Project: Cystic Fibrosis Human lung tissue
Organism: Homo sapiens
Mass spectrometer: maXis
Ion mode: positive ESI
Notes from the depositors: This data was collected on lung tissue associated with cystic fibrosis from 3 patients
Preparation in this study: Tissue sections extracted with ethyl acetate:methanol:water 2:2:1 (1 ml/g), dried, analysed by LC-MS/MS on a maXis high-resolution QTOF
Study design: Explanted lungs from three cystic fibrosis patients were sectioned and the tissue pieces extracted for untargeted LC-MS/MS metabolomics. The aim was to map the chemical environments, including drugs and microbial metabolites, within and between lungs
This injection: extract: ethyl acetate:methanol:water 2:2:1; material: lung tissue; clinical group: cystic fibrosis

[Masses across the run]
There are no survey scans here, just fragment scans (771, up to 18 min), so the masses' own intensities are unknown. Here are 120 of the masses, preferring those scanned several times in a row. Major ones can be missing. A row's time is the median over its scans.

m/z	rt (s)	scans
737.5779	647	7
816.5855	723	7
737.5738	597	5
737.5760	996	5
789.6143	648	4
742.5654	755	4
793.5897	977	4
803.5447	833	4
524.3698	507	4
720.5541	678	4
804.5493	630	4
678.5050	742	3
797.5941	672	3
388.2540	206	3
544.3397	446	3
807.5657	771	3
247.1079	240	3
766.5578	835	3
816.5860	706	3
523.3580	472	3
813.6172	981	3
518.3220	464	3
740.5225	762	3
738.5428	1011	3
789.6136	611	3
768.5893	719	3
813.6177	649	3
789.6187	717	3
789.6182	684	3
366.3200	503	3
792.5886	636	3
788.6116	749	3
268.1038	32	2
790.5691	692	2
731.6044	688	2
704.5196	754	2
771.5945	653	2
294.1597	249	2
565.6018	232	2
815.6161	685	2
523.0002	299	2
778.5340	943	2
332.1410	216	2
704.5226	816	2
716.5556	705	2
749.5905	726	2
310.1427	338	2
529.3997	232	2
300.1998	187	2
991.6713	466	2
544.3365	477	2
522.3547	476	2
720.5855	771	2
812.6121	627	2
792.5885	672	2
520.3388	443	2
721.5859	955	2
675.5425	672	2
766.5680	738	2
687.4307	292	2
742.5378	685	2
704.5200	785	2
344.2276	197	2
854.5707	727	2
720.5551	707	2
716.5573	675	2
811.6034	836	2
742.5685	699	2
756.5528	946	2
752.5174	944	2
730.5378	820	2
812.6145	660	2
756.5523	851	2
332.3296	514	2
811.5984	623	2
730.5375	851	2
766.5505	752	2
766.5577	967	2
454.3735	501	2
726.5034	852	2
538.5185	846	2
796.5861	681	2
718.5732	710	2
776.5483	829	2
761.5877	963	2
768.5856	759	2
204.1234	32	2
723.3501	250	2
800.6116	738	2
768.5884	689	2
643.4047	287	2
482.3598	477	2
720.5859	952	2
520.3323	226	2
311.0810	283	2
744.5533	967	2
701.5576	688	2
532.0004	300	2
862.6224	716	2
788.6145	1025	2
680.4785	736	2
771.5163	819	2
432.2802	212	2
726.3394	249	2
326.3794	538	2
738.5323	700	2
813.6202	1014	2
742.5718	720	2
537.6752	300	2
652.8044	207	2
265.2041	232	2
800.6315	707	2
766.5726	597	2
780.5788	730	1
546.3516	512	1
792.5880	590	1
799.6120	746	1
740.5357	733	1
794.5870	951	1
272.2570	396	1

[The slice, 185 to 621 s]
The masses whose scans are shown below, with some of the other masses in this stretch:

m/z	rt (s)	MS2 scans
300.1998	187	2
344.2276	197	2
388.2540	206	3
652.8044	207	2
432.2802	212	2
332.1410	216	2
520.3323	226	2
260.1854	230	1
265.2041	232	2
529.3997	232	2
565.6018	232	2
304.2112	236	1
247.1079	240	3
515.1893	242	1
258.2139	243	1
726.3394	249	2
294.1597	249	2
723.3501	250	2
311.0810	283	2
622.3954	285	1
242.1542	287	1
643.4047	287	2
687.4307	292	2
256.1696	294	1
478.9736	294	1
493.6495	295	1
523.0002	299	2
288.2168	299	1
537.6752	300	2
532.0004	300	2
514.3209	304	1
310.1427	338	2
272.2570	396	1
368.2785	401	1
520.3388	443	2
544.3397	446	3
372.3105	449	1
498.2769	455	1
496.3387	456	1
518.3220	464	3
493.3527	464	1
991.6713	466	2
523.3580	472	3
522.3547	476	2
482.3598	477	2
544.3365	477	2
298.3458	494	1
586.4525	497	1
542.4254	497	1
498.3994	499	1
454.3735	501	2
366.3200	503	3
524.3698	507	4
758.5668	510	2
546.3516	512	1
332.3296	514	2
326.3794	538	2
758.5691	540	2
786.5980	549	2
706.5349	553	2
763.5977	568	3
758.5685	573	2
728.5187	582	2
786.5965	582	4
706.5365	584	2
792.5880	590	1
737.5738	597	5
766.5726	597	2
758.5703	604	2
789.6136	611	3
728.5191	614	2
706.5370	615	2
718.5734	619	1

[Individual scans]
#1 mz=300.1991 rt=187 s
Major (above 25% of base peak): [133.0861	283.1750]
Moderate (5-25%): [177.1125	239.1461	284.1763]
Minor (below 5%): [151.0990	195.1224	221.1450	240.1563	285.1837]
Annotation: Tentatively Hexaethylene glycol, OCCOCCOCCOCCOCCOCCO (C12H26O7, [M+NH4]+). (p = 0.63). Likely class: Organooxygen compounds.
Candidates for C12H26O7 [M+NH4]+, with the chance of each:
  Hexaethylene glycol, OCCOCCOCCOCCOCCOCCO, p=63%
  other, p=37%
Annotated peaks:
  283.1750 C12H27O7+ (NH3 lost)
  195.1224 C8H19O5+
  133.0861 C6H13O3+

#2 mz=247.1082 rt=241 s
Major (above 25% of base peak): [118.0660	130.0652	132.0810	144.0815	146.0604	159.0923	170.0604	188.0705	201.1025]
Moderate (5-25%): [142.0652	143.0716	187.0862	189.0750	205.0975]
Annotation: Neutral formula C13H14N2O3 ([M+H]+); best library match N-Acetyltryptophan, SMILES CC(=O)NC(Cc1c[nH]c2ccccc12)C(=O)O. Belongs to Organic acids and derivatives / Carboxylic acids and derivatives.
Annotated peaks:
  205.0975 C11H13N2O2+ (C2H2O lost)
  201.1025 C12H13N2O+ (CH2O2 lost)
  188.0705 C11H10NO2+ (piece *C(Cc1c[nH]c2ccccc12)C(=O)O)
  187.0862 C11H11N2O+ (C2H4O2 lost)
  170.0604 C11H8NO+ (C2H7NO2 lost)
  159.0923 C10H11N2+ tryptophan immonium
  146.0604 C9H8NO+
  144.0815 C10H10N+
  143.0716 C7H11O3+
  142.0652 C10H8N+
  132.0810 C9H10N+ (piece *Cc1c[nH]c2ccccc12)
  130.0652 C9H8N+ indolylmethyl (quinolinium)
  118.0660 C8H8N+ (piece *c1c[nH]c2ccccc12)

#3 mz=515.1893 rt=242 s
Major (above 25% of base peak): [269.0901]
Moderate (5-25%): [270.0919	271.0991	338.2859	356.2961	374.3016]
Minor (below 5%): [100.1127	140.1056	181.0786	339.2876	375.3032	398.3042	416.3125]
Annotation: Comes out with scan 2, and together they fit one molecule, C13H14N2O3, as [M+H]+ there and [2M+Na]+ here. Likely N-Acetyltryptophan, CC(=O)NC(Cc1c[nH]c2ccccc12)C(=O)O (C13H14N2O3, [2M+Na]+). (p = 0.83). Likely class: Carboxylic acids and derivatives. Another ion of the same compound would help confirm this.
Annotated peaks:
  271.0991 C17H11N4+
  100.1127 C6H14N+

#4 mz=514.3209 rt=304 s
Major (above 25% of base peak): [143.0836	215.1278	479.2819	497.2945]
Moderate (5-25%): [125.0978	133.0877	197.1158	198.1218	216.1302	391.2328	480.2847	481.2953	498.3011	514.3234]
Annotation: Likely formula C23H44O11 ([M+NH4]+, ion C23H48NO11+). (p = 0.90).
Candidates for C23H44O11 [M+NH4]+, with the chance of each:
  O=C(O)CCCCCCCC(=O)OCCOCCOCCOCCOCCOCCOCCO (in silico), p=20%
  other, p=80%
Annotated peaks:
  514.3234 C23H48NO11+ (precursor)
  497.2945 C23H45O11+ (NH3 lost)
  215.1278 C11H19O4+

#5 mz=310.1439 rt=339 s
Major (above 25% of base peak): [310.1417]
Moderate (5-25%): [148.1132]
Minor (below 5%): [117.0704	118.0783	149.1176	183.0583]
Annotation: Fluoxetine, CNCCC(Oc1ccc(C(F)(F)F)cc1)c1ccccc1; C17H18F3NO, [M+H]+. No standard was run. (p = 0.91). Likely class: Benzene and substituted derivatives.
Candidates for C17H18F3NO [M+H]+, with the chance of each:
  Fluoxetine, CNCCC(Oc1ccc(C(F)(F)F)cc1)c1ccccc1, p=91%
  other, p=9%

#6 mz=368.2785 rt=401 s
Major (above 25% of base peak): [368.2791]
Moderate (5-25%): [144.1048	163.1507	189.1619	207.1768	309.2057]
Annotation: The ion is C21H38NO4+.

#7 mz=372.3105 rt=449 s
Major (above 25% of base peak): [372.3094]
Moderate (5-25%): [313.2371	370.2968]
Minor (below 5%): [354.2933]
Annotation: Tentative composition C21H42NO4+.

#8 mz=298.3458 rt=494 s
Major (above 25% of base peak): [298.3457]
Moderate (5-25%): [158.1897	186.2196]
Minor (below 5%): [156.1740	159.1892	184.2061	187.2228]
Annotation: The ion is C20H44N+. This scan alone may not settle the call.

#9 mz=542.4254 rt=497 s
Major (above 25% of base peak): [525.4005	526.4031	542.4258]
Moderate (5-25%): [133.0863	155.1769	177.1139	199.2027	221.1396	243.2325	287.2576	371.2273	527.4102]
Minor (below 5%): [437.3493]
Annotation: Likely formula C27H56O9 ([M+NH4]+, ion C27H60NO9+). (p = 0.99). Likely class: Organooxygen compounds.
Candidates for C27H56O9 [M+NH4]+, with the chance of each:
  CCCCCCCCCCCOCCOCCOCCOCCOCCOCCOCCOCCO, p=44%
  CC(C)CCCCCCCCOCCOCCOCCOCCOCCOCCOCCOCCO (in silico), p=3%
  other, p=53%
Annotated peaks:
  542.4258 C27H60NO9+ (precursor)
  525.4005 C27H57O9+ (NH3 lost)
  437.3493 C23H49O7+
  371.2273 C16H35O9+
  287.2576 C17H35O3+
  243.2325 C15H31O2+
  221.1396 C10H21O5+
  177.1139 C11H15NO+•
  133.0863 C6H13O3+

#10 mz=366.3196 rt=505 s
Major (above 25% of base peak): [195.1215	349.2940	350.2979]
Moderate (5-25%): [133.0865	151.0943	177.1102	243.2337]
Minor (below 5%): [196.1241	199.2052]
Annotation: Likely formula C19H40O5 ([M+NH4]+, ion C19H44NO5+). (p = 0.99). Likely class: Organooxygen compounds.
Candidates for C19H40O5 [M+NH4]+, with the chance of each:
  2-[2-[2-(2-undecoxyethoxy)ethoxy]ethoxy]ethanol, CCCCCCCCCCCOCCOCCOCCOCCO, p=16%
  2-[2-[2-[2-(9-methyldecoxy)ethoxy]ethoxy]ethoxy]ethanol, CC(C)CCCCCCCCOCCOCCOCCOCCO, p=6%
  2-[2-[2-[2-(8-methyldecoxy)ethoxy]ethoxy]ethoxy]ethanol, CCC(C)CCCCCCCOCCOCCOCCOCCO, p=4%
  other, p=74%
Annotated peaks:
  349.2940 C19H41O5+ (NH3 lost)
  195.1215 C8H19O5+

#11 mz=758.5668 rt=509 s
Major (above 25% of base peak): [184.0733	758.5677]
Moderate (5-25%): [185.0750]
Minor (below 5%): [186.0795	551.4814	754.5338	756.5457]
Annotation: Lipid: PC 34:2 (C42H80NO8P, [M+H]+). Sum composition; the individual chains are not resolved.

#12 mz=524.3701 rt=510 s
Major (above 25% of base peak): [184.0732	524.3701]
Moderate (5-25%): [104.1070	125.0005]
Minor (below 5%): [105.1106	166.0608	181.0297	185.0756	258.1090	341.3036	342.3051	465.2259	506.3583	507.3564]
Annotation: Fragments are those of a lysophosphatidylcholine. Mass fits LPC 18:0, C26H54NO7P, as [M+H]+.
Annotated peaks:
  524.3701 C26H55NO7P+ (precursor)
  506.3583 C26H53NO6P+ (H2O lost)
  341.3036 C21H41O3+
  104.1070 C5H14NO+

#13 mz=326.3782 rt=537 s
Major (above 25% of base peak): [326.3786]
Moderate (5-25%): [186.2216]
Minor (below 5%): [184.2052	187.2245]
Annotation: Didecyl-dimethylammonium, CCCCCCCCCC[N+](C)(C)CCCCCCCCCC or a close isomer (C22H48N, [M]+). (p = 0.96). Likely class: Organonitrogen compounds.
Annotated peaks:
  326.3786 C22H48N+ (precursor)
  186.2216 C12H28N+
  184.2052 C12H26N+

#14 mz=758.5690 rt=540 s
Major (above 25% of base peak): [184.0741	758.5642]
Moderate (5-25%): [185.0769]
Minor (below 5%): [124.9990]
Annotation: Level 3: PC 34:2 | C42H80NO8P | [M+H]+.

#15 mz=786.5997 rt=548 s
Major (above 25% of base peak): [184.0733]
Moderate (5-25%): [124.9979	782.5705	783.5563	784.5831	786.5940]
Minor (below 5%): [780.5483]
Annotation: phosphatidylcholine; PC 36:2; C44H84NO8P; [M+H]+.

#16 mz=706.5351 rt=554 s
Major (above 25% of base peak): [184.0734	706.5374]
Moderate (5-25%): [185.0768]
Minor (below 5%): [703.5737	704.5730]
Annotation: Likely formula C38H76NO8P ([M+H]+, ion C38H77NO8P+). (p = 1.00) Likely class: Glycerophospholipids.

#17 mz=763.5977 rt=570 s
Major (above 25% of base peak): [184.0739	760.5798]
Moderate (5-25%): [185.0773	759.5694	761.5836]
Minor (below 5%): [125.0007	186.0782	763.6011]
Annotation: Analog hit: PC 32:0 | [M+H]+ | delta +29.0265 | +CH3N. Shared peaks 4, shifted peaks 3. So [M+H]+ of C41H83N2O8P.

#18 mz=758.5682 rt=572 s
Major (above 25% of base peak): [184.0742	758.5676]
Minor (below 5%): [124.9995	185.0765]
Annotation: [M+H]+ of PC 34:2, C42H80NO8P. (p = 0.97)

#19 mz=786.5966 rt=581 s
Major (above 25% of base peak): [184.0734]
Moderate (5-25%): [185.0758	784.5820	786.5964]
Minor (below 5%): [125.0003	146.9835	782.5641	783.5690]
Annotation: The ion is C44H85NO8P+. (p = 1.00) Likely class: Glycerophospholipids.

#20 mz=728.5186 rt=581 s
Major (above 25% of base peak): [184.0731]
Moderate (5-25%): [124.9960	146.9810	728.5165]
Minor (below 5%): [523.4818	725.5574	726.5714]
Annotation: The ion is C38H76NNaO8P+. (p = 0.96). Likely class: Glycerophospholipids. Another ion of the same compound would help confirm this.
Annotated peaks:
  728.5165 C38H76NNaO8P+ (precursor)
  146.9810 C2H5NaO4P+

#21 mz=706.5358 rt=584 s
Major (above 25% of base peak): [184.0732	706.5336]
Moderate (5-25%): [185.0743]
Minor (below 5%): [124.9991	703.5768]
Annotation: Likely formula C38H76NO8P ([M+H]+, ion C38H77NO8P+). (p = 0.97) Likely class: Glycerophospholipids.

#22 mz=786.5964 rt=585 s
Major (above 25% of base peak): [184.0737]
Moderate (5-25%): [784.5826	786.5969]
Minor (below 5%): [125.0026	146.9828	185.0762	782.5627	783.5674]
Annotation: The ion is C44H85NO8P+. (p = 1.00) Likely class: Glycerophospholipids.

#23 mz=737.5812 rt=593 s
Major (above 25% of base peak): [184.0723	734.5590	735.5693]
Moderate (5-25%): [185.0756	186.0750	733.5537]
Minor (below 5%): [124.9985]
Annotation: The ion is C39H82N2O8P+. (p = 0.90)

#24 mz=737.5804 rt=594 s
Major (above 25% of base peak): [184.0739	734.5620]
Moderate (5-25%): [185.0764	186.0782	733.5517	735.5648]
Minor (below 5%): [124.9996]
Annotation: The ion is C39H82N2O8P+. (p = 0.90)

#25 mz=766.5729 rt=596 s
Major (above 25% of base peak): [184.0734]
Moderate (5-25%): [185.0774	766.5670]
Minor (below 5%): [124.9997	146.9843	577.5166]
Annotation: The ion is C44H81NO7P+. (p = 1.00) Likely class: Glycerophospholipids.

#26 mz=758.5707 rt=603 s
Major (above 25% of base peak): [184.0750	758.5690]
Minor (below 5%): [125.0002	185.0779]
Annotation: phosphatidylcholine; PC 34:2; C42H80NO8P; [M+H]+.

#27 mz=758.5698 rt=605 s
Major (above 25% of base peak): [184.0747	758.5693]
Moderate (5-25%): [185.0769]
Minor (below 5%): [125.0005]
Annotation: phosphatidylcholine; PC 34:2; C42H80NO8P; [M+H]+.

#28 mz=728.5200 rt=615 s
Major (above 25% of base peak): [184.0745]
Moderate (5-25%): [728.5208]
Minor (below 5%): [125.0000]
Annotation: The ion is C38H76NNaO8P+. (p = 0.98) Likely class: Glycerophospholipids. Another ion of the same compound would help confirm this.

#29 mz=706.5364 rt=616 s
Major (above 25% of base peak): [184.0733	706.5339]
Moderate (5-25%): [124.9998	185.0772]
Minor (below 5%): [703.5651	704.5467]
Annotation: phosphatidylcholine; PC 30:0; C38H76NO8P; [M+H]+.

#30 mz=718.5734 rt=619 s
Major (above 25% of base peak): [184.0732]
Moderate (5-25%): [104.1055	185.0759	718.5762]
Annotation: Likely formula C40H80NO7P ([M+H]+, ion C40H81NO7P+). (p = 0.91) Likely class: Glycerophospholipids.

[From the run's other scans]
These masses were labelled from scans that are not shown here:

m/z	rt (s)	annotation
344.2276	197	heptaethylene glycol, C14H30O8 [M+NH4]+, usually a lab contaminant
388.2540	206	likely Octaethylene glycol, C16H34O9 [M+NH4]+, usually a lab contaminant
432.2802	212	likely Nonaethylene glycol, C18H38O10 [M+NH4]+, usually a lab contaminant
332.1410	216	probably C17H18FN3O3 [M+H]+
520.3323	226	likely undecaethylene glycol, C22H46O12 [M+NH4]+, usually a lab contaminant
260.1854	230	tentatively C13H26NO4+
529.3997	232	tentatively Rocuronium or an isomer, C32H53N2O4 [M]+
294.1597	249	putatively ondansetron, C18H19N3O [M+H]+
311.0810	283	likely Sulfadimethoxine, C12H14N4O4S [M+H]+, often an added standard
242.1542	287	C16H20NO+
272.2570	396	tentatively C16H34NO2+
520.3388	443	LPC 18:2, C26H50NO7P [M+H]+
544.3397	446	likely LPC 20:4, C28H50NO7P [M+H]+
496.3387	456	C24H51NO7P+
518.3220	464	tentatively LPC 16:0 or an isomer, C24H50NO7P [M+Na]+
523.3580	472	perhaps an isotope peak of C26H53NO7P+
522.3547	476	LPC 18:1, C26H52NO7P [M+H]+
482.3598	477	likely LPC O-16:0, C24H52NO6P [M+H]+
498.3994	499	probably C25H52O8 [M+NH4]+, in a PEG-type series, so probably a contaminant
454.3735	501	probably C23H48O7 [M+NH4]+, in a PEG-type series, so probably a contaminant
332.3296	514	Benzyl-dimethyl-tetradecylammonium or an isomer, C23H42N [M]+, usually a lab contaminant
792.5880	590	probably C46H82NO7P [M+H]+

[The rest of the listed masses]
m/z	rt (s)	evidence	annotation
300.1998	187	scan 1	tentatively Hexaethylene glycol, C12H26O7 [M+NH4]+, usually a lab contaminant
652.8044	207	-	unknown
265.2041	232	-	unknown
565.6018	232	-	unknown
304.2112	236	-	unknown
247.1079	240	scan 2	putatively N-Acetyltryptophan, C13H14N2O3 [M+H]+
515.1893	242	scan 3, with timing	probably [2M+Na]+ of the molecule that gives 247.1079 (putatively N-Acetyltryptophan)
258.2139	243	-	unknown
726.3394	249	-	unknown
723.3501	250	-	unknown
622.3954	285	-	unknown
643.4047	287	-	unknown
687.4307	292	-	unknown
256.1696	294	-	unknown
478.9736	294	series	likely an ethoxylated polymer, in a series 44.026 Da apart in neutral mass
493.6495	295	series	likely an ethoxylated polymer, in a series 44.026 Da apart in neutral mass
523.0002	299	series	likely an ethoxylated polymer, in a series 44.026 Da apart in neutral mass
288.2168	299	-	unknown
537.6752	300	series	likely an ethoxylated polymer, in a series 44.026 Da apart in neutral mass
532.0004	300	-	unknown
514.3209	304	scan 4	probably C23H44O11 [M+NH4]+
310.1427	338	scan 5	Fluoxetine, C17H18F3NO [M+H]+
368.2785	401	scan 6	probably C21H38NO4+
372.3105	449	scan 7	tentatively C21H42NO4+
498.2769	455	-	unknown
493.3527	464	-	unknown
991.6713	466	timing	probably [2M+H]+ of the molecule that gives 518.3220 (tentatively LPC 16:0 or an isomer)
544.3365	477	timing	probably [M+Na]+ of the molecule that gives 522.3547 (LPC 18:1)
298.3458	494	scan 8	probably C20H44N+
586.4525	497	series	likely an ethoxylated polymer, in a series 44.026 Da apart in neutral mass
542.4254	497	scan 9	probably C27H56O9 [M+NH4]+, in a PEG-type series, so probably a contaminant
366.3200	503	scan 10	probably C19H40O5 [M+NH4]+, in a PEG-type series, so probably a contaminant
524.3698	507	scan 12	LPC 18:0, C26H54NO7P [M+H]+
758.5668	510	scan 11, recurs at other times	PC 34:2, C42H80NO8P [M+H]+ (perhaps background, or a peak's tail)
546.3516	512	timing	probably [M+Na]+ of the molecule that gives 524.3698 (LPC 18:0)
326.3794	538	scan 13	Didecyl-dimethylammonium or an isomer, C22H48N [M]+, usually a lab contaminant
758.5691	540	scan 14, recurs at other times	PC 34:2, C42H80NO8P [M+H]+ (perhaps background, or a peak's tail)
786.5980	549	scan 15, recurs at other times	PC 36:2, C44H84NO8P [M+H]+ (perhaps background, or a peak's tail)
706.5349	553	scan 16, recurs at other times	probably C38H76NO8P [M+H]+ (perhaps background, or a peak's tail)
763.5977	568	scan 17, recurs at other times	probably C41H83N2O8P [M+H]+ (perhaps background, or a peak's tail)
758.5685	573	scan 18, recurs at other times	PC 34:2, C42H80NO8P [M+H]+ (perhaps background, or a peak's tail)
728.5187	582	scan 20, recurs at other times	probably C38H76NNaO8P+ (perhaps background, or a peak's tail)
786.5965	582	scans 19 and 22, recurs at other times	C44H85NO8P+ (perhaps background, or a peak's tail)
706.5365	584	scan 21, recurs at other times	probably C38H76NO8P [M+H]+ (perhaps background, or a peak's tail)
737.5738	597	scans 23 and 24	C39H82N2O8P+
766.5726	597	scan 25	C44H81NO7P+
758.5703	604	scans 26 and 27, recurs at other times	PC 34:2, C42H80NO8P [M+H]+ (perhaps background, or a peak's tail)
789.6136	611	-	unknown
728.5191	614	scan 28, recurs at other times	probably C38H76NNaO8P+ (perhaps background, or a peak's tail)
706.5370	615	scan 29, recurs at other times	PC 30:0, C38H76NO8P [M+H]+ (perhaps background, or a peak's tail)
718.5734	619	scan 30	probably C40H80NO7P [M+H]+

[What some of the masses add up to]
- At 240 s, 2 masses probably come from one molecule, putatively N-Acetyltryptophan (C13H14N2O3): 247.1079 [M+H]+ and 515.1893 [2M+Na]+.
- At 464 s, 2 masses probably come from one molecule, tentatively LPC 16:0 or an isomer (C24H50NO7P): 518.3220 [M+Na]+ and 991.6713 [2M+H]+.
- At 476 s, 2 masses probably come from one molecule, LPC 18:1 (C26H52NO7P): 522.3547 [M+H]+ and 544.3365 [M+Na]+.
- At 507 s, 2 masses probably come from one molecule, LPC 18:0 (C26H54NO7P): 524.3698 [M+H]+ and 546.3516 [M+Na]+.